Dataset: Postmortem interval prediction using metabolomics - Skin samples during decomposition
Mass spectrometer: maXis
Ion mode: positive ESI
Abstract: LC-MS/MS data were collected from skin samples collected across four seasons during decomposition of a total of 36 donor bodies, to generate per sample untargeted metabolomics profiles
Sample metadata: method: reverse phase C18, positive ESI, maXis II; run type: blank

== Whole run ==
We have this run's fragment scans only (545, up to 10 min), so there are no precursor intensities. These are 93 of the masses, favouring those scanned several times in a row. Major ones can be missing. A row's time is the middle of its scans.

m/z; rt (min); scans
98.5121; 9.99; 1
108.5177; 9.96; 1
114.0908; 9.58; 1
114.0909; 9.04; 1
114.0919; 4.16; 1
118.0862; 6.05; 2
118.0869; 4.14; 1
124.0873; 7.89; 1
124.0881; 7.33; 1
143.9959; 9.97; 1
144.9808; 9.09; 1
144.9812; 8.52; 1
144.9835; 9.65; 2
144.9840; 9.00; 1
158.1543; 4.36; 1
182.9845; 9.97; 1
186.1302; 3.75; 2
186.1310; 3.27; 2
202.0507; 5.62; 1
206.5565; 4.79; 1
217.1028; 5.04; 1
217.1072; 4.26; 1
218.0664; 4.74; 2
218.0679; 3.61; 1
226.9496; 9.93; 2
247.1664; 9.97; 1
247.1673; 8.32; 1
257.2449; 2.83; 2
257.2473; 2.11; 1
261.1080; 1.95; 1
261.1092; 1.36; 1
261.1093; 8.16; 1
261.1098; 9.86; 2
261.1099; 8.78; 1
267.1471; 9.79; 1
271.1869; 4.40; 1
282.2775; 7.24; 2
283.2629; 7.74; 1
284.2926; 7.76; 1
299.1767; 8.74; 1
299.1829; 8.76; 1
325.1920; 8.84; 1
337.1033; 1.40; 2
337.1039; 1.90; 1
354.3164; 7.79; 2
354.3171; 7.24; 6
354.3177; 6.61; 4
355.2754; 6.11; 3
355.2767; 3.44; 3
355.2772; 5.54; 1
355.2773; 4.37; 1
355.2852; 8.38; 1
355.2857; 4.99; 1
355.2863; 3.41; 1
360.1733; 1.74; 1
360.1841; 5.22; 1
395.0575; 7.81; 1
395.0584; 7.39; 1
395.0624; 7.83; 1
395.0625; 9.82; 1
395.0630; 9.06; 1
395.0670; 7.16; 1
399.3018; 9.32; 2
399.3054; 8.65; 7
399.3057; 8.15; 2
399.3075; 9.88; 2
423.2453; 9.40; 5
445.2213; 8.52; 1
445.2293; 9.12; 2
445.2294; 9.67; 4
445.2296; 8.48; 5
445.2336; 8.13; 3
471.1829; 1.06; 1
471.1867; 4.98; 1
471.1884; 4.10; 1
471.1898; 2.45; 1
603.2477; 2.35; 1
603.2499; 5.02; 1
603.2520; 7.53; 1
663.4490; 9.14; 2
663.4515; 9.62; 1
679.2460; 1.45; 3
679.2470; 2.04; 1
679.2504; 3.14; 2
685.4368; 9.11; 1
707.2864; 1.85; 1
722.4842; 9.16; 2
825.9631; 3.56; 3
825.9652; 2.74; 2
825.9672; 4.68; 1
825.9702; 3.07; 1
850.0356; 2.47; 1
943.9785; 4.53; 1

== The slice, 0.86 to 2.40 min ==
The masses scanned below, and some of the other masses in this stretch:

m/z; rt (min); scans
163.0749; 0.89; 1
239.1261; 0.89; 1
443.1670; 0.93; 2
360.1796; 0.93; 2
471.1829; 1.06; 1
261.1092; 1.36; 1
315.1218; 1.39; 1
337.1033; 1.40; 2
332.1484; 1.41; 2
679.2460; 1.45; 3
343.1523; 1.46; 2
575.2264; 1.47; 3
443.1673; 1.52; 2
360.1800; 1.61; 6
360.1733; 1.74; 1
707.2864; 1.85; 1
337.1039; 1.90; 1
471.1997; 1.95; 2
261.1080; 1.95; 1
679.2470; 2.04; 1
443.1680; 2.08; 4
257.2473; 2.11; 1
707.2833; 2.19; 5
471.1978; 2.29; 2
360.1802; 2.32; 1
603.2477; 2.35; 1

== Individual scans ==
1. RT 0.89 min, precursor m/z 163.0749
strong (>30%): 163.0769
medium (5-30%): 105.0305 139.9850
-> Composition C10H11O2+; not identified further. This scan alone may not settle the call.

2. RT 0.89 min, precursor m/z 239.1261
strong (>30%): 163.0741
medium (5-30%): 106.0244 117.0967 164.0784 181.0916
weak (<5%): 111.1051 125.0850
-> Ion C13H19O4+, likely [M+H]+ of C13H18O4; structure open. Class: Benzene and substituted derivatives. This scan alone may not settle the call.
Assigned peaks: 163.0741 C10H11O2+

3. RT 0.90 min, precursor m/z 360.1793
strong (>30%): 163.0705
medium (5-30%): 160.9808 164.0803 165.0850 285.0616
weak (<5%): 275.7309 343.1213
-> Composition C20H26NO5+; not identified further. This scan alone may not settle the call. Some main peaks are unassigned, so the spectrum may be mixed.

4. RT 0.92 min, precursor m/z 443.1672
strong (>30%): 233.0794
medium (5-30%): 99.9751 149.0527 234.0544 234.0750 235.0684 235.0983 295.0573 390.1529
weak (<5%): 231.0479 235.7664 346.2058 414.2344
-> Composition C22H28NaO8+; not identified further. This scan alone may not settle the call.
Assigned peaks: 235.0983 C13H15O4+ | 295.0573 C15H12NaO5+

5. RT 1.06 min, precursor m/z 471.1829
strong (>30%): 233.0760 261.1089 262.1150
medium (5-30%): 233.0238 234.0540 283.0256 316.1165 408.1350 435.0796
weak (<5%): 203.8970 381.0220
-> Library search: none. Tentative formulas, best first: C20H32NaO11+, score 0.09.

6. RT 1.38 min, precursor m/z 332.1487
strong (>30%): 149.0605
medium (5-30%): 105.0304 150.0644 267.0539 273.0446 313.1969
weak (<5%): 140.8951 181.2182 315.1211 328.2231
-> Ion formula probably C18H22NO5+. This scan alone may not settle the call.
Assigned peaks: 149.0605 C9H9O2+ | 315.1211 C18H19O5+

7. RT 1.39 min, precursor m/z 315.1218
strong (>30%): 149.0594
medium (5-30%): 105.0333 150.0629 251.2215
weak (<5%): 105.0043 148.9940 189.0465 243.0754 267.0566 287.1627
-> [M+H]+ of C18H18O5; best candidate, uncertain: Diethylene glycol dibenzoate, O=C(OCCOCCOC(=O)c1ccccc1)c1ccccc1. This scan alone may not settle the call.
Chance of each structure for C18H18O5 [M+H]+: Diethylene glycol dibenzoate, O=C(OCCOCCOC(=O)c1ccccc1)c1ccccc1 0.63 | other 0.37
Assigned peaks: 105.0333 C7H5O+ | 149.0594 C9H9O2+

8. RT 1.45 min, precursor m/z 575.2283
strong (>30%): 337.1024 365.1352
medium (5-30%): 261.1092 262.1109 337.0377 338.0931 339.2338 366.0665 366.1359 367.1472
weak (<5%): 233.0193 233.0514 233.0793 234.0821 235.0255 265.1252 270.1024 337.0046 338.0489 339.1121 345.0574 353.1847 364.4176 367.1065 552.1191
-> Ion C31H36NaO9+, likely [M+Na]+ of C31H36O9; structure open.
Assigned peaks: 235.0255 C11H7O6+ | 261.1092 C13H18NaO4+ | 337.1024 C18H18NaO5+ | 339.2338 C23H31O2+

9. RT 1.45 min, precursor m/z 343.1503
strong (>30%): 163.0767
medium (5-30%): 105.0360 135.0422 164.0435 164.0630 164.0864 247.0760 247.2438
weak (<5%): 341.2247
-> Likely Di(propylene glycol) dibenzoate, CC(COCC(C)OC(=O)c1ccccc1)OC(=O)c1ccccc1 (C20H22O5, [M+H]+). This scan alone may not settle the call.
Chance of each structure for C20H22O5 [M+H]+: Di(propylene glycol) dibenzoate, CC(COCC(C)OC(=O)c1ccccc1)OC(=O)c1ccccc1 0.78 | other 0.22
Assigned peaks: 163.0767 C10H11O2+ from *CC(C)OC(=O)c1ccccc1 | 247.0760 C17H11O2+

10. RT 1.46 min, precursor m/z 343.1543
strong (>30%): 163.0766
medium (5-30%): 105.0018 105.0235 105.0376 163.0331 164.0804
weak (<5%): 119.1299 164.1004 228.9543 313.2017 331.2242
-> Likely Di(propylene glycol) dibenzoate, CC(COCC(C)OC(=O)c1ccccc1)OC(=O)c1ccccc1 (C20H22O5, [M+H]+). This scan alone may not settle the call.
Chance of each structure for C20H22O5 [M+H]+: Di(propylene glycol) dibenzoate, CC(COCC(C)OC(=O)c1ccccc1)OC(=O)c1ccccc1 0.77 | 2-(2-benzoyloxypropoxy)propyl benzoate, CC(COC(=O)c1ccccc1)OCC(C)OC(=O)c1ccccc1 0.03 | other 0.20
Assigned peaks: 163.0766 C10H11O2+ from *CC(C)OC(=O)c1ccccc1

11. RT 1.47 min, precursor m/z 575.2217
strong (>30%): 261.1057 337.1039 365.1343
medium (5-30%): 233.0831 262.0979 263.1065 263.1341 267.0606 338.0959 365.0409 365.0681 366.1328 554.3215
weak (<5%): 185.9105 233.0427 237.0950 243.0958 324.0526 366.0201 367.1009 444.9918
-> Ion C31H36NaO9+, likely [M+Na]+ of C31H36O9; structure open.
Assigned peaks: 233.0831 C13H13O4+ | 267.0606 C14H12NaO4+ | 365.0681 C20H13O7+ | 365.1343 C20H22NaO5+

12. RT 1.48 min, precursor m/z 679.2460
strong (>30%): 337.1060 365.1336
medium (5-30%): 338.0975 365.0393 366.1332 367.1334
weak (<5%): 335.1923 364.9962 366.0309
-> Ion formula probably C35H35N8O5S+. This scan alone may not settle the call.
Chance of each structure for C35H34N8O5S [M+H]+: [C-]#[N+]C(=Cc1cc2c(s1)-c1ccc(N(C)CCOC(=O)NCc3ccc(COc4nc(N)nc5nc[nH]c45)cc3)cc1C2(C)C)C(=O)OC 0.18 | COC(=O)C(C#N)=Cc1cc2c(s1)-c1ccc(N(C)CCOC(=O)NCc3ccc(COc4nc(N)nc5nc[nH]c45)cc3)cc1C2(C)C 0.08 | other 0.74

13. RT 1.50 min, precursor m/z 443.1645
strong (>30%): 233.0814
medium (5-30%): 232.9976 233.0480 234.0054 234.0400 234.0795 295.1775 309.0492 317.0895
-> Composition C22H28NaO8+; not identified further. This scan alone may not settle the call.
Assigned peaks: 233.0814 C13H13O4+

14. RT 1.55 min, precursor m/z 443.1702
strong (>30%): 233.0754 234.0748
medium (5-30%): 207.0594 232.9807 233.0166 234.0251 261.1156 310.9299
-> Ion formula probably C22H28NaO8+. This scan alone may not settle the call. Some main peaks are unassigned, so the spectrum may be mixed.

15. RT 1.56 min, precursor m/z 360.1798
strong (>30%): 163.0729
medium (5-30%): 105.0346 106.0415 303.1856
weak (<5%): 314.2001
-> Composition C20H26NO5+; not identified further. Some main peaks are unassigned, so the spectrum may be mixed.

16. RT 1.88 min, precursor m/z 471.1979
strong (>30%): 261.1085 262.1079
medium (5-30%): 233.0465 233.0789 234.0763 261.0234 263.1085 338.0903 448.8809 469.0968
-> Ion C24H32NaO8+, likely [M+Na]+ of C24H32O8; structure open.
Assigned peaks: 233.0465 C12H9O5+ | 261.1085 C13H18NaO4+

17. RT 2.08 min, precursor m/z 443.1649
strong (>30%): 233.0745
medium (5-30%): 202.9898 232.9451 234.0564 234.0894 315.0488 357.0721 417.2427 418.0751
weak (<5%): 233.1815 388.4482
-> Composition C22H28NaO8+; not identified further. This scan alone may not settle the call. Some main peaks are unassigned, so the spectrum may be mixed.

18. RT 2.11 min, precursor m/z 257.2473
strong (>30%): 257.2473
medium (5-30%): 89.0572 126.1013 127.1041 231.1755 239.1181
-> Ion formula probably C16H33O2+.

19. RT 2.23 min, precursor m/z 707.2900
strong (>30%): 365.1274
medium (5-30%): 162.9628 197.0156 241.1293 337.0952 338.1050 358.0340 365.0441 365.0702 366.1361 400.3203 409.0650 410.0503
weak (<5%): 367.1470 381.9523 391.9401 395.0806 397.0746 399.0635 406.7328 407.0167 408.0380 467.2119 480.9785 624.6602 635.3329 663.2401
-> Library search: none. Tentative formulas, best first: C37H47N4O6S2+, score 0.29.

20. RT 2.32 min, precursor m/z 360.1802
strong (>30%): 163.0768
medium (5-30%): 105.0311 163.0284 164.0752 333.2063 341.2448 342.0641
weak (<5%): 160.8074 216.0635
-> Likely Di(propylene glycol) dibenzoate, CC(COCC(C)OC(=O)c1ccccc1)OC(=O)c1ccccc1 or a close isomer (C20H22O5, [M+NH4]+). This scan alone may not settle the call.
Chance of each structure for C20H22O5 [M+NH4]+: Di(propylene glycol) dibenzoate, CC(COCC(C)OC(=O)c1ccccc1)OC(=O)c1ccccc1 0.46 | 2-(2-benzoyloxypropoxy)propyl benzoate, CC(COC(=O)c1ccccc1)OCC(C)OC(=O)c1ccccc1 0.19 | 2-(1-benzoyloxypropan-2-yloxy)propyl benzoate, CC(COC(=O)c1ccccc1)OC(C)COC(=O)c1ccccc1 0.09 | 3-(3-benzoyloxypropoxy)propyl benzoate, O=C(OCCCOCCCOC(=O)c1ccccc1)c1ccccc1 0.08 | other 0.18
Assigned peaks: 163.0768 C10H11O2+

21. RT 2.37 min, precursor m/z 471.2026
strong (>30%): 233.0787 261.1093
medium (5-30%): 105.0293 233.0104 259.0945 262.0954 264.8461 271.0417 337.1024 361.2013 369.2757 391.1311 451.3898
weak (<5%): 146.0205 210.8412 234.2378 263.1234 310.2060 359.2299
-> Ion formula probably C24H32NaO8+. This scan alone may not settle the call.
Assigned peaks: 261.1093 C13H18NaO4+ | 263.1234 C13H20NaO4+ | 271.0417 C9H12NaO8+ | 337.1024 C18H18NaO5+

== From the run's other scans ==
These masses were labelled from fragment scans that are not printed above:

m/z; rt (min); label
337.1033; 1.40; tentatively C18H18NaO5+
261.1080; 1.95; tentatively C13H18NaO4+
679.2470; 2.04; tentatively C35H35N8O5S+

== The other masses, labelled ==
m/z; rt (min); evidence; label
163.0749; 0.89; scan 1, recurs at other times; probably C10H11O2+ (perhaps background, or a peak's tail)
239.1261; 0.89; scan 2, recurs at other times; probably C13H18O4 [M+H]+ (perhaps background, or a peak's tail)
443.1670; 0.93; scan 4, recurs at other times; probably C22H28NaO8+ (perhaps background, or a peak's tail)
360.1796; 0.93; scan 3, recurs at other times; probably C20H26NO5+ (the spectrum may be mixed) (perhaps background, or a peak's tail)
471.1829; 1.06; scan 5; unknown
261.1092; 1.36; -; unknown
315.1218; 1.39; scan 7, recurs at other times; tentatively Diethylene glycol dibenzoate, C18H18O5 [M+H]+, usually a lab contaminant (perhaps background, or a peak's tail)
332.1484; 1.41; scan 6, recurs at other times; tentatively C18H22NO5+ (perhaps background, or a peak's tail)
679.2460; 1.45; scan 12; tentatively C35H35N8O5S+
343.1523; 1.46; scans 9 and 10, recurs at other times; likely Di(propylene glycol) dibenzoate, C20H22O5 [M+H]+, usually a lab contaminant (perhaps background, or a peak's tail)
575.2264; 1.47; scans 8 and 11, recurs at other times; probably C31H36O9 [M+Na]+ (perhaps background, or a peak's tail)
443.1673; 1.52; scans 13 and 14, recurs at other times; probably C22H28NaO8+ (perhaps background, or a peak's tail)
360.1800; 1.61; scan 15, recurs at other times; probably C20H26NO5+ (the spectrum may be mixed) (perhaps background, or a peak's tail)
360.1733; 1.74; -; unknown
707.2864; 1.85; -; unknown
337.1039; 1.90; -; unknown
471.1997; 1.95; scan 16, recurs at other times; probably C24H32O8 [M+Na]+ (perhaps background, or a peak's tail)
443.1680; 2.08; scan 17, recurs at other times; probably C22H28NaO8+ (the spectrum may be mixed) (perhaps background, or a peak's tail)
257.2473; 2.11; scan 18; tentatively C16H33O2+
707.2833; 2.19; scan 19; unknown
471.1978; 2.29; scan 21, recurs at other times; tentatively C24H32NaO8+ (perhaps background, or a peak's tail)
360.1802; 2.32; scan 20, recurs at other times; likely Di(propylene glycol) dibenzoate or an isomer, C20H22O5 [M+NH4]+, usually a lab contaminant (perhaps background, or a peak's tail)
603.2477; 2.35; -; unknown